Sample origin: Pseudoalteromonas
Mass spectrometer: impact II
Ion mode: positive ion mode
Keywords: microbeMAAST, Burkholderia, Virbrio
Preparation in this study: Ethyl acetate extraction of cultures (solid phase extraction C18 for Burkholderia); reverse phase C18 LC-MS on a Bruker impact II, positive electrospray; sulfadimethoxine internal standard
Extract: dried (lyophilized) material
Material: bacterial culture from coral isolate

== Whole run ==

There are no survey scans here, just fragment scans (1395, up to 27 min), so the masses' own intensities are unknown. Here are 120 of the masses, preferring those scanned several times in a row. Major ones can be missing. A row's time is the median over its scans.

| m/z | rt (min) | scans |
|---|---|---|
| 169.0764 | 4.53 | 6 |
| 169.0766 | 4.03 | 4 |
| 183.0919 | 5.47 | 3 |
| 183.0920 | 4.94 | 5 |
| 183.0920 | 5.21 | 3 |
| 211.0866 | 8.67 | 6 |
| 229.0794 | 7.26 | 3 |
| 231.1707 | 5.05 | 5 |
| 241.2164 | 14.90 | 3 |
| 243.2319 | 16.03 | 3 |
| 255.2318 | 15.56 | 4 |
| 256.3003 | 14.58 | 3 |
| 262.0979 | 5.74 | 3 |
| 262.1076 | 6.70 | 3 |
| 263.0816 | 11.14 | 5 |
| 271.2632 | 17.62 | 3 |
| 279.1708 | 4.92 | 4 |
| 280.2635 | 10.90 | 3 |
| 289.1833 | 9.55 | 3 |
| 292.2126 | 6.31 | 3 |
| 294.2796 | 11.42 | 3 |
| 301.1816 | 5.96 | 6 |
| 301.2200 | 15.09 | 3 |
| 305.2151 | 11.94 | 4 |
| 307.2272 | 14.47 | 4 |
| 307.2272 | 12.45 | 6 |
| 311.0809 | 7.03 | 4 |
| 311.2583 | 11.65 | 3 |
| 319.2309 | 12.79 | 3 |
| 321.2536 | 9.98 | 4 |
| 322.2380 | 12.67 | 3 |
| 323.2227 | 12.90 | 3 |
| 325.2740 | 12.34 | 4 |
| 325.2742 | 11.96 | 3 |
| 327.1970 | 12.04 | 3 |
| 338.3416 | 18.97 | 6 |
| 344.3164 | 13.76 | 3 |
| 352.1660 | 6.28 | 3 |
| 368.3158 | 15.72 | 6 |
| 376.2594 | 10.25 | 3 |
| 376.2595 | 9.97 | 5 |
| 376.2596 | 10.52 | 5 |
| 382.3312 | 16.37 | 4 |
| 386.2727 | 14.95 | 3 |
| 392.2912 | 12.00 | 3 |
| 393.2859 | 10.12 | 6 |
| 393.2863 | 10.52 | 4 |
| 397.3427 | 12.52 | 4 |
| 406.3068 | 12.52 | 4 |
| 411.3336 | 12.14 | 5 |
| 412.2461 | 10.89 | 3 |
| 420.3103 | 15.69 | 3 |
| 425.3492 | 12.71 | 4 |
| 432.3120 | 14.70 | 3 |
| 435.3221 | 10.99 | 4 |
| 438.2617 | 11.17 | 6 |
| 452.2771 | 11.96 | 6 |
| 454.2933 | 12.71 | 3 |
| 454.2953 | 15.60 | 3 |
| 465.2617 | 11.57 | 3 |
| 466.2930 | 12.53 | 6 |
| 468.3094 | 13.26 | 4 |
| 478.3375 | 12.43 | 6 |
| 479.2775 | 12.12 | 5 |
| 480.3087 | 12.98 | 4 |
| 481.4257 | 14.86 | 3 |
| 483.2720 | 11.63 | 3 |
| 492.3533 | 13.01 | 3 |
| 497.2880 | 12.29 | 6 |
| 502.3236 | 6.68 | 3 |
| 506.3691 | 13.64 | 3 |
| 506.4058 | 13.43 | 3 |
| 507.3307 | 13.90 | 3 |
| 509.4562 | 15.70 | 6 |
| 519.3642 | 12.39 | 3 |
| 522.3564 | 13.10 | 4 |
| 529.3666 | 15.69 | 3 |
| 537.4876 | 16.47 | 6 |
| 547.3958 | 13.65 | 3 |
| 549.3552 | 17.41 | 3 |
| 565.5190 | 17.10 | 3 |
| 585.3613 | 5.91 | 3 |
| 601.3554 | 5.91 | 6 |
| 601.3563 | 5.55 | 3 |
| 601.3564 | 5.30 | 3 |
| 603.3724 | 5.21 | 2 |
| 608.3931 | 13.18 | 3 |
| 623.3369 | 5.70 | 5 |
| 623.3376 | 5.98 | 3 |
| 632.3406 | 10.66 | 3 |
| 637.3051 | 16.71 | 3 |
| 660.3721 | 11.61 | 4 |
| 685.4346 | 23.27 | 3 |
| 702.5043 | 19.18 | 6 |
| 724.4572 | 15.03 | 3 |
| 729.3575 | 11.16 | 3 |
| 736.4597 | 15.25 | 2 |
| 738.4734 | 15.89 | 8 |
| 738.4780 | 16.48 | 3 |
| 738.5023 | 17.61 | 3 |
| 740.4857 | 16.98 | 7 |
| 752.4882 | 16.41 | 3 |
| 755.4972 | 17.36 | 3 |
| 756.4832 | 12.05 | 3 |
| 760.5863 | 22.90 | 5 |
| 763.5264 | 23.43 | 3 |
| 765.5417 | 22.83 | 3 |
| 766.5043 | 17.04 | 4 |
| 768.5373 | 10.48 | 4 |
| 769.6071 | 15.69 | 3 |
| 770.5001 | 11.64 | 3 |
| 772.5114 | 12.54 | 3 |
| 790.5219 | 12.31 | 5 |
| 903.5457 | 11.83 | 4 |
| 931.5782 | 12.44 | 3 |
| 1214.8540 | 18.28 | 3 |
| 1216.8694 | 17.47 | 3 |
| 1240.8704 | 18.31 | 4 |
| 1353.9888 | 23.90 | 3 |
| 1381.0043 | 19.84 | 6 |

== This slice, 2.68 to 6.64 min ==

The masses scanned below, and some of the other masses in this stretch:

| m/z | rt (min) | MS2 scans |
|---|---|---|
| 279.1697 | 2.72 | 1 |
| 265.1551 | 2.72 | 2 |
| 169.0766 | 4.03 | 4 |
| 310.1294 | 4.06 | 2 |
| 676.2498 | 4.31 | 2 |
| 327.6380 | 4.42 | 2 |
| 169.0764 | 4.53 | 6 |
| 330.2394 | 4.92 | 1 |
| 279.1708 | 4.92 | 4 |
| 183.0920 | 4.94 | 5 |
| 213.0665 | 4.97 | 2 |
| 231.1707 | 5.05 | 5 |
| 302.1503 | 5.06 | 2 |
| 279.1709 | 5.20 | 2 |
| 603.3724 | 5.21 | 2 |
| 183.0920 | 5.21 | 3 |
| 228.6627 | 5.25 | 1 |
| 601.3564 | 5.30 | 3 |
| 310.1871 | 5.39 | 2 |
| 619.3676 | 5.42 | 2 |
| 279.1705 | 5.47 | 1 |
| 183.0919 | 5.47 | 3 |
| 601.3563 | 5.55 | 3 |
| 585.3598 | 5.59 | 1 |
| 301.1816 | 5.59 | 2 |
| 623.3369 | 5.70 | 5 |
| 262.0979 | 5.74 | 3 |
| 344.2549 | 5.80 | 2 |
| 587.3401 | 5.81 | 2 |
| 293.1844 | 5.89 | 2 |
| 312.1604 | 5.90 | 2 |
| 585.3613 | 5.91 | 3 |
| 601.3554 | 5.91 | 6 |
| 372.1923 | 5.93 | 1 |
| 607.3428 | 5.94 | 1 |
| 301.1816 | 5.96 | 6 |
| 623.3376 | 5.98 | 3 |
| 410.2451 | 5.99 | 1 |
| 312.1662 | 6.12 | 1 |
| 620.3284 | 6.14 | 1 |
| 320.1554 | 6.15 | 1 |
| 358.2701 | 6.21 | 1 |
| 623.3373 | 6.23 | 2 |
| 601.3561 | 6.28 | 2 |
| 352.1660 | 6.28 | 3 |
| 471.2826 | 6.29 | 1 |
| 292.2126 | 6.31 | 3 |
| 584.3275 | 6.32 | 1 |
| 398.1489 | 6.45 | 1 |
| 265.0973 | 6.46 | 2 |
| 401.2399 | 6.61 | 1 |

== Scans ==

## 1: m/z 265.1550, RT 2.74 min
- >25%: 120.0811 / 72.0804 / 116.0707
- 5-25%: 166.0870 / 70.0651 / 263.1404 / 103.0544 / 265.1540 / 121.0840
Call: C14H21N2O3+; most likely C14H20N2O3 as [M+H]+. No structure assigned. Class: Carboxylic acids and derivatives.
Peak formulas, by exact mass:
  265.1540 precursor
  166.0870 C9H12NO2+
  120.0811 C8H10N+
  116.0707 C5H10NO2+
  103.0544 C8H7+
  72.0804 C4H10N+
  70.0651 C4H8N+
Structure candidates for C14H20N2O3 [M+H]+, most likely first:
  Valylphenylalanine, CC(C)C(N)C(=O)NC(Cc1ccccc1)C(=O)O 0.10
  something else 0.90

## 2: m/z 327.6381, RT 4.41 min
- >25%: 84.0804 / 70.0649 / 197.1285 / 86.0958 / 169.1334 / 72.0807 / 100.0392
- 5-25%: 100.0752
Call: Small ions: 100.0392 C4H6NO2+, 86.0958 C5H12N+, 84.0804 C5H10N+, 72.0807 C4H10N+, 70.0649 C4H8N+. Possible markers: 86.0958 (leucine or isoleucine immonium), 84.0804 (lysine or pipecolate immonium), 70.0649 (proline immonium).

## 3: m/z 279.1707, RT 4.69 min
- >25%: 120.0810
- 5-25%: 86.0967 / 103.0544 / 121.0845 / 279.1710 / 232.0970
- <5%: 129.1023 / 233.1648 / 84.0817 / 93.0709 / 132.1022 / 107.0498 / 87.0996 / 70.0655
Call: [M+H]+ of C15H22N2O3; a weak lead is H-Leu-Phe-OH, CC(C)CC(N)C(=O)NC(Cc1ccccc1)C(=O)O or something close to it. Class: Carboxylic acids and derivatives.
Peak formulas, by exact mass:
  279.1710 precursor
  120.0810 C8H10N+
  103.0544 C8H7+
  86.0967 C5H12N+
Structure candidates for C15H22N2O3 [M+H]+, most likely first:
  H-Leu-Phe-OH, CC(C)CC(N)C(=O)NC(Cc1ccccc1)C(=O)O 0.16
  Phenylalanylisoleucine, CCC(C)C(NC(=O)C(N)Cc1ccccc1)C(=O)O 0.11
  H-Ile-Phe, CCC(C)C(N)C(=O)NC(Cc1ccccc1)C(=O)O 0.08
  H-Phe-Leu-OH, CC(C)CC(NC(=O)C(N)Cc1ccccc1)C(=O)O 0.03
  something else 0.62

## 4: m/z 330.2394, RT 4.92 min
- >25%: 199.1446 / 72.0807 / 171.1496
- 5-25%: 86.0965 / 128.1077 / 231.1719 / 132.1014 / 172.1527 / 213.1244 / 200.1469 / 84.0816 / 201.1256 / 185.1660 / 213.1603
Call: C16H32N3O4+; most likely C16H31N3O4 as [M+H]+. No structure assigned.
Peak formulas, by exact mass:
  231.1719 C11H23N2O3+
  213.1603 C11H21N2O2+
  213.1244 C10H17N2O3+
  199.1446 C10H19N2O2+
  185.1660 C10H21N2O+
  171.1496 C9H19N2O+
  132.1014 C6H14NO2+
  128.1077 C7H14NO+
  86.0965 C5H12N+
  84.0816 C5H10N+
  72.0807 C4H10N+
Structure candidates for C16H31N3O4 [M+H]+, most likely first:
  Val-Val-Leu, CC(C)CC(NC(=O)C(NC(=O)C(N)C(C)C)C(C)C)C(=O)O 0.29
  Val-Val-Ile, CCC(C)C(NC(=O)C(NC(=O)C(N)C(C)C)C(C)C)C(=O)O 0.18
  something else 0.53

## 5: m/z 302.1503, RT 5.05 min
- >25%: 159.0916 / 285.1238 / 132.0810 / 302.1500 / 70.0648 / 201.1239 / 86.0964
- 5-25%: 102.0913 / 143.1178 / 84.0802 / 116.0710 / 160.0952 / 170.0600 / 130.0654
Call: Likely trp-pro, NC(Cc1c[nH]c2ccccc12)C(=O)N1CCCC1C(=O)O or a close isomer (C16H19N3O3, [M+H]+). Class: Carboxylic acids and derivatives.
Peak formulas, by exact mass:
  302.1500 precursor
  285.1238 C16H17N2O3+
  170.0600 C11H8NO+
  159.0916 C10H11N2+
  143.1178 C7H15N2O+
  132.0810 C9H10N+
  130.0654 C9H8N+
  116.0710 C5H10NO2+
  102.0913 C5H12NO+
  86.0964 C5H12N+
  84.0802 C5H10N+
  70.0648 C4H8N+

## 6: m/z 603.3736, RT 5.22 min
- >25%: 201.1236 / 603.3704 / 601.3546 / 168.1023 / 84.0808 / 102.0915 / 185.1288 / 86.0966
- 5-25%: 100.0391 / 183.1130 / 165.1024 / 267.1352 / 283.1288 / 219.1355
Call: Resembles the [M+H]+ spectrum of deferrioxamine E (O=C1CCC(=O)N(O)CCCCCNC(=O)CCC(=O)N(O)CCCCCNC(=O)CCC(=O)N(O)CCCCCN1, m/z 601.3556); the precursor differs by +H2. Likely C27H50N6O9, observed as [M+H]+. The scaffold is a hypothesis.
Peak formulas, by exact mass:
  603.3704 precursor
  201.1236 C9H17N2O3+
  185.1288 C9H17N2O2+
  183.1130 C9H15N2O2+
  168.1023 C9H14NO2+
  165.1024 C9H13N2O+
  102.0915 C5H12NO+
  100.0391 C4H6NO2+
  86.0966 C5H12N+
  84.0808 C5H10N+

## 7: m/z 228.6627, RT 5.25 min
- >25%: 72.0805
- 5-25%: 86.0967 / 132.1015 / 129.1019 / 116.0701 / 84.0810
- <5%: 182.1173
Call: Not annotated.

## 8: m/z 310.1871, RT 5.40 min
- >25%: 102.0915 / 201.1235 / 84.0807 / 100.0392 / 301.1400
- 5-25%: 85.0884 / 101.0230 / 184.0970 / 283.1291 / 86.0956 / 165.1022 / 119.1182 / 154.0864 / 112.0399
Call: Small ions: 119.1182 C5H15N2O+, 101.0230 C4H5O3+, 100.0392 C4H6NO2+, 86.0956 C5H12N+, 84.0807 C5H10N+. Possible markers: 84.0807 (lysine or pipecolate immonium). Candidate ion formulas, none certain: C14H24N5O3+ 0.19.

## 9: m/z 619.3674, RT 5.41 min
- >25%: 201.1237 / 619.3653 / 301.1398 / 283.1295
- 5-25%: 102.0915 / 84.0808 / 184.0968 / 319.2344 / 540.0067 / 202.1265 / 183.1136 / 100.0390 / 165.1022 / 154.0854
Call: C27H51N6O10+; most likely C27H50N6O10 as [M+H]+. No structure assigned. Class: Fatty Acyls.
Peak formulas, by exact mass:
  619.3653 precursor
  319.2344 C14H31N4O4+
  201.1237 C9H17N2O3+
  184.0968 C9H14NO3+
  183.1136 C9H15N2O2+
  165.1022 C9H13N2O+
  154.0854 C8H12NO2+
  102.0915 C5H12NO+
  100.0390 C4H6NO2+
  84.0808 C5H10N+
Structure candidates for C27H50N6O10 [M+H]+, most likely first:
  Desferrioxamine G1, NCCCCCN(O)C(=O)CCC(O)=NCCCCCN(O)C(=O)CCC(O)=NCCCCCN(O)C(=O)CCC(=O)O 0.11
  something else 0.89

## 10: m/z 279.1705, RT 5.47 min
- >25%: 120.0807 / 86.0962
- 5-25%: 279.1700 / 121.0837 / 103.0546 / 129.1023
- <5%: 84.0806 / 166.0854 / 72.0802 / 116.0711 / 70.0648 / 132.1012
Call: [M+H]+ of C15H22N2O3; a weak lead is H-Leu-Phe-OH, CC(C)CC(N)C(=O)NC(Cc1ccccc1)C(=O)O or something close to it. Class: Carboxylic acids and derivatives.
Peak formulas, by exact mass:
  279.1700 precursor
  129.1023 C6H13N2O+
  120.0807 C8H10N+
  103.0546 C8H7+
  86.0962 C5H12N+
Structure candidates for C15H22N2O3 [M+H]+, most likely first:
  H-Leu-Phe-OH, CC(C)CC(N)C(=O)NC(Cc1ccccc1)C(=O)O 0.16
  Phenylalanylisoleucine, CCC(C)C(NC(=O)C(N)Cc1ccccc1)C(=O)O 0.11
  H-Ile-Phe, CCC(C)C(N)C(=O)NC(Cc1ccccc1)C(=O)O 0.08
  H-Phe-Leu-OH, CC(C)CC(NC(=O)C(N)Cc1ccccc1)C(=O)O 0.03
  something else 0.62

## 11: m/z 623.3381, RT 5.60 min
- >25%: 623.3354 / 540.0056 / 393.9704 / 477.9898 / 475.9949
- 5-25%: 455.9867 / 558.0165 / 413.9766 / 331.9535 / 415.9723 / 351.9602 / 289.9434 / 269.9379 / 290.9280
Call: Tentative composition C27H48N6NaO9+.

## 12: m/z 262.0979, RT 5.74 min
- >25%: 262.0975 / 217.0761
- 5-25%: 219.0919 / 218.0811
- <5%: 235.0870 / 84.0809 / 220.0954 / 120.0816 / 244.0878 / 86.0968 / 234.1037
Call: [M+H]+ of C16H11N3O; best candidate, uncertain: 10H-indolo[3,2-b]quinoline-11-carboxamide, NC(=O)c1c2ccccc2nc2c1[nH]c1ccccc12.
Peak formulas, by exact mass:
  262.0975 precursor
  244.0878 C16H10N3+
  235.0870 C15H11N2O+
  219.0919 C15H11N2+
  217.0761 C15H9N2+
Structure candidates for C16H11N3O [M+H]+, most likely first:
  10H-indolo[3,2-b]quinoline-11-carboxamide, NC(=O)c1c2ccccc2nc2c1[nH]c1ccccc12 0.64
  something else 0.36

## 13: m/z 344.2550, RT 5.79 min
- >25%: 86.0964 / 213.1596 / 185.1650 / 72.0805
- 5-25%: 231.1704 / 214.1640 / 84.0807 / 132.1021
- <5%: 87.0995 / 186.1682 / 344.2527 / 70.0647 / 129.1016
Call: C17H34N3O4+; most likely C17H33N3O4 as [M+H]+. No structure assigned. Class: Polypeptides.
Peak formulas, by exact mass:
  344.2527 precursor
  231.1704 C11H23N2O3+
  213.1596 C11H21N2O2+
  185.1650 C10H21N2O+
  132.1021 C6H14NO2+
  86.0964 C5H12N+
  84.0807 C5H10N+
  72.0805 C4H10N+
Structure candidates for C17H33N3O4 [M+H]+, most likely first:
  Val-Ile-Ile, CCC(C)C(NC(=O)C(NC(=O)C(N)C(C)C)C(C)CC)C(=O)O 0.06
  Val-Ile-Leu, CCC(C)C(NC(=O)C(N)C(C)C)C(=O)NC(CC(C)C)C(=O)O 0.04
  Val-Leu-Ile, CCC(C)C(NC(=O)C(CC(C)C)NC(=O)C(N)C(C)C)C(=O)O 0.03
  something else 0.87

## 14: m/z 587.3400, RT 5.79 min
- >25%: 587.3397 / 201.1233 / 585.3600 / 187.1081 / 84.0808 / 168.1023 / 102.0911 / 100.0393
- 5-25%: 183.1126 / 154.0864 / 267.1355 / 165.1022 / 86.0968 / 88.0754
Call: Likely desmethylenylnocardamine, O=C1CCC(=O)N(O)CCCCCNC(=O)CCC(=O)N(O)CCCCNC(=O)CCC(=O)N(O)CCCCCN1 (C26H46N6O9, [M+H]+). Class: Macrolactams.
Peak formulas, by exact mass:
  587.3397 precursor
  201.1233 C9H17N2O3+
  187.1081 C8H15N2O3+
  183.1126 C9H15N2O2+
  168.1023 C9H14NO2+
  165.1022 C9H13N2O+
  154.0864 C8H12NO2+
  102.0911 C5H12NO+
  100.0393 C4H6NO2+
  88.0754 C4H10NO+
  86.0968 C5H12N+
  84.0808 C5H10N+
Structure candidates for C26H46N6O9 [M+H]+, most likely first:
  desmethylenylnocardamine, O=C1CCC(=O)N(O)CCCCCNC(=O)CCC(=O)N(O)CCCCNC(=O)CCC(=O)N(O)CCCCCN1 0.86
  something else 0.14

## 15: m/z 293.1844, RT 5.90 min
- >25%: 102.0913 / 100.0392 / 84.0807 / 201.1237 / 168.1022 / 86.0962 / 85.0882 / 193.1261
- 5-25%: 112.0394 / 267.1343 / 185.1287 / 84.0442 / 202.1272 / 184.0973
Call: Small ions: 112.0394 C5H6NO2+, 100.0392 C4H6NO2+, 86.0962 C5H12N+, 84.0807 C5H10N+, 84.0442 C4H6NO+. Possible markers: 86.0962 (leucine or isoleucine immonium), 84.0807 (lysine or pipecolate immonium). Candidate ion formulas, none certain: C16H25N2O3+ 0.18.

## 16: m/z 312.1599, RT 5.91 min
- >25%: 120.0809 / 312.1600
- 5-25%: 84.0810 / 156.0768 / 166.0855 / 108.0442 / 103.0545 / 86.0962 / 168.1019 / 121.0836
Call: C19H22NO3+; most likely C19H21NO3 as [M+H]+. No structure assigned.
Peak formulas, by exact mass:
  312.1600 precursor
  168.1019 C9H14NO2+
  166.0855 C9H12NO2+
  120.0809 C8H10N+
  108.0442 C6H6NO+
  103.0545 C8H7+
  86.0962 C5H12N+
  84.0810 C5H10N+

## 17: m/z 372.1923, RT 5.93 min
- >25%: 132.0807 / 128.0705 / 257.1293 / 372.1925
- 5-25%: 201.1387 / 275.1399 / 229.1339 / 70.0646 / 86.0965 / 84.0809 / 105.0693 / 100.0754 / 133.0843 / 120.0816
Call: C20H26N3O4+; most likely C20H25N3O4 as [M+H]+. No structure assigned. Class: Carboxylic acids and derivatives.
Peak formulas, by exact mass:
  372.1925 precursor
  275.1399 C15H19N2O3+
  257.1293 C15H17N2O2+
  229.1339 C14H17N2O+
  201.1387 C13H17N2+
  132.0807 C9H10N+
  128.0705 C6H10NO2+
  120.0816 C8H10N+
  105.0693 C8H9+
  100.0754 C5H10NO+
  86.0965 C5H12N+
  84.0809 C5H10N+
  70.0646 C4H8N+

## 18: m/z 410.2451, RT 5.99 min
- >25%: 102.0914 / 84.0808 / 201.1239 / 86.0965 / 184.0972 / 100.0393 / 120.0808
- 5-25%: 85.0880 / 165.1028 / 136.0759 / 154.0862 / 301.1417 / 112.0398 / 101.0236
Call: Small ions: 120.0808 C8H10N+, 112.0398 C5H6NO2+, 101.0236 C4H5O3+, 100.0393 C4H6NO2+, 86.0965 C5H12N+, 84.0808 C5H10N+. Possible markers: 120.0808 (phenylalanine immonium), 86.0965 (leucine or isoleucine immonium), 84.0808 (lysine or pipecolate immonium). Candidate ion formulas, none certain: C24H32N3O3+ 0.16.

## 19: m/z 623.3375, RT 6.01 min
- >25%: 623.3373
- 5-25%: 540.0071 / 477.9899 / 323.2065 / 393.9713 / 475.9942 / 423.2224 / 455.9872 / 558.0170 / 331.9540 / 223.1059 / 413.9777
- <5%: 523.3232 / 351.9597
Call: Tentative composition C27H48N6NaO9+.

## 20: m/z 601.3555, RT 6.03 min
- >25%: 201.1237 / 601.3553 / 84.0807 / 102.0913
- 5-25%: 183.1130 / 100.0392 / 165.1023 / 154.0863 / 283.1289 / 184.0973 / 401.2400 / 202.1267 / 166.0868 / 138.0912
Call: [M+H]+ of deferrioxamine E (C27H48N6O9); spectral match. O=C1CCC(=O)N(O)CCCCCNC(=O)CCC(=O)N(O)CCCCCNC(=O)CCC(=O)N(O)CCCCCN1. (Macrolactams).
Peak formulas, by exact mass:
  601.3553 precursor
  401.2400 C18H33N4O6+
  201.1237 C9H17N2O3+
  184.0973 C9H14NO3+
  183.1130 C9H15N2O2+
  166.0868 C9H12NO2+
  165.1023 C9H13N2O+
  154.0863 C8H12NO2+
  138.0912 C8H12NO+
  102.0913 C5H12NO+
  100.0392 C4H6NO2+
  84.0807 C5H10N+

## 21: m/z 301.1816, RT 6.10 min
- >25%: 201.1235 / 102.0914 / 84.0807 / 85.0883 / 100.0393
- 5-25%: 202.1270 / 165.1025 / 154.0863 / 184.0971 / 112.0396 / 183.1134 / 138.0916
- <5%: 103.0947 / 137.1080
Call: Small ions: 100.0393 C4H6NO2+, 84.0807 C5H10N+. Possible markers: 84.0807 (lysine or pipecolate immonium).

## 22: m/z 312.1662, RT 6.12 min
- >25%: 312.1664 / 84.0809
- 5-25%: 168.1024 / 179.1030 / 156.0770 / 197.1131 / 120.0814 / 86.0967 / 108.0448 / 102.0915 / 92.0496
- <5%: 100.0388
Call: Small ions: 100.0388 C4H6NO2+, 92.0496 C6H6N+, 86.0967 C5H12N+, 84.0809 C5H10N+. Possible markers: 84.0809 (lysine or pipecolate immonium). Candidate ion formulas, none certain: C12H26NO8+ 0.28.

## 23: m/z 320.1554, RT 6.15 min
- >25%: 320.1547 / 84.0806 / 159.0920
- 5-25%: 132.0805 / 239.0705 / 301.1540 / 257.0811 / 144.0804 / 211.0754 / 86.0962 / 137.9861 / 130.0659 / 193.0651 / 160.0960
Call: Small ions: 130.0659 C9H8N+, 86.0962 C5H12N+, 84.0806 C5H10N+. Possible markers: 84.0806 (lysine or pipecolate immonium).

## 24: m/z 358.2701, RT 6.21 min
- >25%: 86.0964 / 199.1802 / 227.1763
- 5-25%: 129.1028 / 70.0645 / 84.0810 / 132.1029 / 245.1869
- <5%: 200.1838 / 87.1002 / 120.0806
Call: C18H36N3O4+; most likely C18H35N3O4 as [M+H]+. No structure assigned.
Peak formulas, by exact mass:
  245.1869 C12H25N2O3+
  227.1763 C12H23N2O2+
  199.1802 C11H23N2O+
  132.1029 C6H14NO2+
  129.1028 C6H13N2O+
  120.0806 C8H10N+
  86.0964 C5H12N+
  84.0810 C5H10N+
  70.0645 C4H8N+
Structure candidates for C18H35N3O4 [M+H]+, most likely first:
  Leu-leu-leu, CC(C)CC(N)C(=O)NC(CC(C)C)C(=O)NC(CC(C)C)C(=O)O 0.15
  Ile-Ile-Ile, CCC(C)C(N)C(=O)NC(C(=O)NC(C(=O)O)C(C)CC)C(C)CC 0.04
  something else 0.81

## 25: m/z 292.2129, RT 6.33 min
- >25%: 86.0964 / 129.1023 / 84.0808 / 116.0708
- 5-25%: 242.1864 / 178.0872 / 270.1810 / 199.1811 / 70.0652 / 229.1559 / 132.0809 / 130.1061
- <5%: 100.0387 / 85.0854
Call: Small ions: 116.0708 C5H10NO2+, 86.0964 C5H12N+, 84.0808 C5H10N+, 70.0652 C4H8N+. Possible markers: 86.0964 (leucine or isoleucine immonium), 84.0808 (lysine or pipecolate immonium).

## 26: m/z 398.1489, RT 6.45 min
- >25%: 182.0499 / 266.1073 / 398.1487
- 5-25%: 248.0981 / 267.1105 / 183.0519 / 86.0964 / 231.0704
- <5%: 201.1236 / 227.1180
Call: [M+H]+ of C16H23N5O5S; best candidate, uncertain: 2-Methylthioribosyl-trans-zeatin, CSc1nc(NCC=C(C)CO)c2ncn(C3OC(CO)C(O)C3O)c2n1.
Peak formulas, by exact mass:
  398.1487 precursor
  266.1073 C11H16N5OS+
  231.0704 C11H11N4S+
  201.1236 C9H17N2O3+
  182.0499 C6H8N5S+
  86.0964 C5H12N+
Structure candidates for C16H23N5O5S [M+H]+, most likely first:
  2-Methylthioribosyl-trans-zeatin, CSc1nc(NCC=C(C)CO)c2ncn(C3OC(CO)C(O)C3O)c2n1 0.69
  something else 0.31

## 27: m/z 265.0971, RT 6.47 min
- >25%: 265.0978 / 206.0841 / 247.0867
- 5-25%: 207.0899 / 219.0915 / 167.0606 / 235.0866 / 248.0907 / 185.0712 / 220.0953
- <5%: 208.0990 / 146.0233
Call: Likely Perlolyrine, OCc1ccc(-c2nccc3c2[nH]c2ccccc23)o1 (C16H12N2O2, [M+H]+).
Peak formulas, by exact mass:
  265.0978 precursor
  247.0867 C16H11N2O+
  235.0866 C15H11N2O+
  219.0915 C15H11N2+
  206.0841 C14H10N2+•
  185.0712 C11H9N2O+
  167.0606 C11H7N2+
Structure candidates for C16H12N2O2 [M+H]+, most likely first:
  Perlolyrine, OCc1ccc(-c2nccc3c2[nH]c2ccccc23)o1 0.74
  something else 0.26

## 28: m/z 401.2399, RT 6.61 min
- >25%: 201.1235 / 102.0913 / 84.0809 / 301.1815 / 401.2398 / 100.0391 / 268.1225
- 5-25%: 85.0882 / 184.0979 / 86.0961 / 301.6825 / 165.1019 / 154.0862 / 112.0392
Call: The ion is C18H33N4O6+.
Peak formulas, by exact mass:
  401.2398 precursor
  268.1225 C16H16N2O2+•
  201.1235 C9H17N2O3+
  184.0979 C9H14NO3+
  165.1019 C9H13N2O+
  154.0862 C8H12NO2+
  112.0392 C5H6NO2+
  102.0913 C5H12NO+
  100.0391 C4H6NO2+
  86.0961 C5H12N+
  84.0809 C5H10N+

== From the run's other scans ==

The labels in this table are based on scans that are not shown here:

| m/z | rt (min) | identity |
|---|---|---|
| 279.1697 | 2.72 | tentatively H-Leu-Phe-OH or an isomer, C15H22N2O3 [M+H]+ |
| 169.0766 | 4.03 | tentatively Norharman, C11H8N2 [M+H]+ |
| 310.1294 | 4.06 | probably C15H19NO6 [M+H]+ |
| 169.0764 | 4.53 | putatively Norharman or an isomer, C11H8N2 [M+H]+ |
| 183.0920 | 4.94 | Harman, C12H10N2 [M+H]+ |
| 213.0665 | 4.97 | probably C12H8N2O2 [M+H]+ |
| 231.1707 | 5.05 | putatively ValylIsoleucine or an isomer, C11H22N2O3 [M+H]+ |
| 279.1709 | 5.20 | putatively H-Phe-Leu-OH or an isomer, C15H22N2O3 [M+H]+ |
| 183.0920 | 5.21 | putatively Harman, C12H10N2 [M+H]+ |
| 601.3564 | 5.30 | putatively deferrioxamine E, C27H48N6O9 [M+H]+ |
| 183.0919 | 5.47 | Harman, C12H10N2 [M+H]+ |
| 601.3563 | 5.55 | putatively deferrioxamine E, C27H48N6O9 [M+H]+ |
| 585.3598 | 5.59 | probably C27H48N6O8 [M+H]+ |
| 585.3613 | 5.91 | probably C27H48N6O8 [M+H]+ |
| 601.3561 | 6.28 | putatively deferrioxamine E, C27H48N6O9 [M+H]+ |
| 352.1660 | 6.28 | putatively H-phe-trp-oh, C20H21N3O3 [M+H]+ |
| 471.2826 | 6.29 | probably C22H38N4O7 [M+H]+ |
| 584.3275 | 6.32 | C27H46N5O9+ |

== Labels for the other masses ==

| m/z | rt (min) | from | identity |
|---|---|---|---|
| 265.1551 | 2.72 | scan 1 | probably C14H20N2O3 [M+H]+ |
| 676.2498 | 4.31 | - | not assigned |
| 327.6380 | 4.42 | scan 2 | not assigned |
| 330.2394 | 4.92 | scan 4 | probably C16H31N3O4 [M+H]+ |
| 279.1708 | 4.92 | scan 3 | tentatively H-Leu-Phe-OH or an isomer, C15H22N2O3 [M+H]+ |
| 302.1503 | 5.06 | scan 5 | likely trp-pro or an isomer, C16H19N3O3 [M+H]+ |
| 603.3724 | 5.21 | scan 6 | probably C27H50N6O9 [M+H]+ |
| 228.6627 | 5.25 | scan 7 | not assigned |
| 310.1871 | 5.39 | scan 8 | not assigned |
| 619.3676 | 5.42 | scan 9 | probably C27H50N6O10 [M+H]+ |
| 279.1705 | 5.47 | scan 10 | tentatively H-Leu-Phe-OH or an isomer, C15H22N2O3 [M+H]+ |
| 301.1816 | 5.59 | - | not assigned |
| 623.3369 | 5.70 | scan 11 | tentatively C27H48N6NaO9+ |
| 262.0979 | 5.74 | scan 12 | tentatively 10H-indolo[3,2-b]quinoline-11-carboxamide, C16H11N3O [M+H]+ |
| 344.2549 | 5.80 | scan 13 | probably C17H33N3O4 [M+H]+ |
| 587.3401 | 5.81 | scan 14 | likely desmethylenylnocardamine, C26H46N6O9 [M+H]+ |
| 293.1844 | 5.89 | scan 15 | not assigned |
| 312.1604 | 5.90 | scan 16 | probably C19H21NO3 [M+H]+ |
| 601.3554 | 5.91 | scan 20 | putatively deferrioxamine E, C27H48N6O9 [M+H]+ |
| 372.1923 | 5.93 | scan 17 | probably C20H25N3O4 [M+H]+ |
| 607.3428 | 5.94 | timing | probably [M+Na]+ of the molecule that gives 585.3613 (C27H48N6O8) |
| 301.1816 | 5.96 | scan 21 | not assigned |
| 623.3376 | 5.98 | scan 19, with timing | probably [M+Na]+ of the molecule that gives 601.3554 (putatively deferrioxamine E) |
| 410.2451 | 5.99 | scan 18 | not assigned |
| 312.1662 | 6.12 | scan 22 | not assigned |
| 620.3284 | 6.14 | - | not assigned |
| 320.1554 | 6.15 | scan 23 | not assigned |
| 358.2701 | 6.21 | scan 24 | probably C18H35N3O4 [M+H]+ |
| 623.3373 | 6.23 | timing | probably [M+Na]+ of the molecule that gives 601.3561 (putatively deferrioxamine E) |
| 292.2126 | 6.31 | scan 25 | not assigned |
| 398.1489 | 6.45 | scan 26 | tentatively 2-Methylthioribosyl-trans-zeatin, C16H23N5O5S [M+H]+ |
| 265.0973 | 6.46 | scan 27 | likely Perlolyrine, C16H12N2O2 [M+H]+ |
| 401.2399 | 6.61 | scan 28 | C18H33N4O6+ |

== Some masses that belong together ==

- At 5.91 min, 2 masses probably come from one molecule, C27H48N6O8: 585.3613 [M+H]+ and 607.3428 [M+Na]+.
- At 5.91 min, 2 masses probably come from one molecule, putatively deferrioxamine E (C27H48N6O9): 601.3554 [M+H]+ and 623.3376 [M+Na]+.
- At 6.28 min, 2 masses probably come from one molecule, putatively deferrioxamine E (C27H48N6O9): 601.3561 [M+H]+ and 623.3373 [M+Na]+.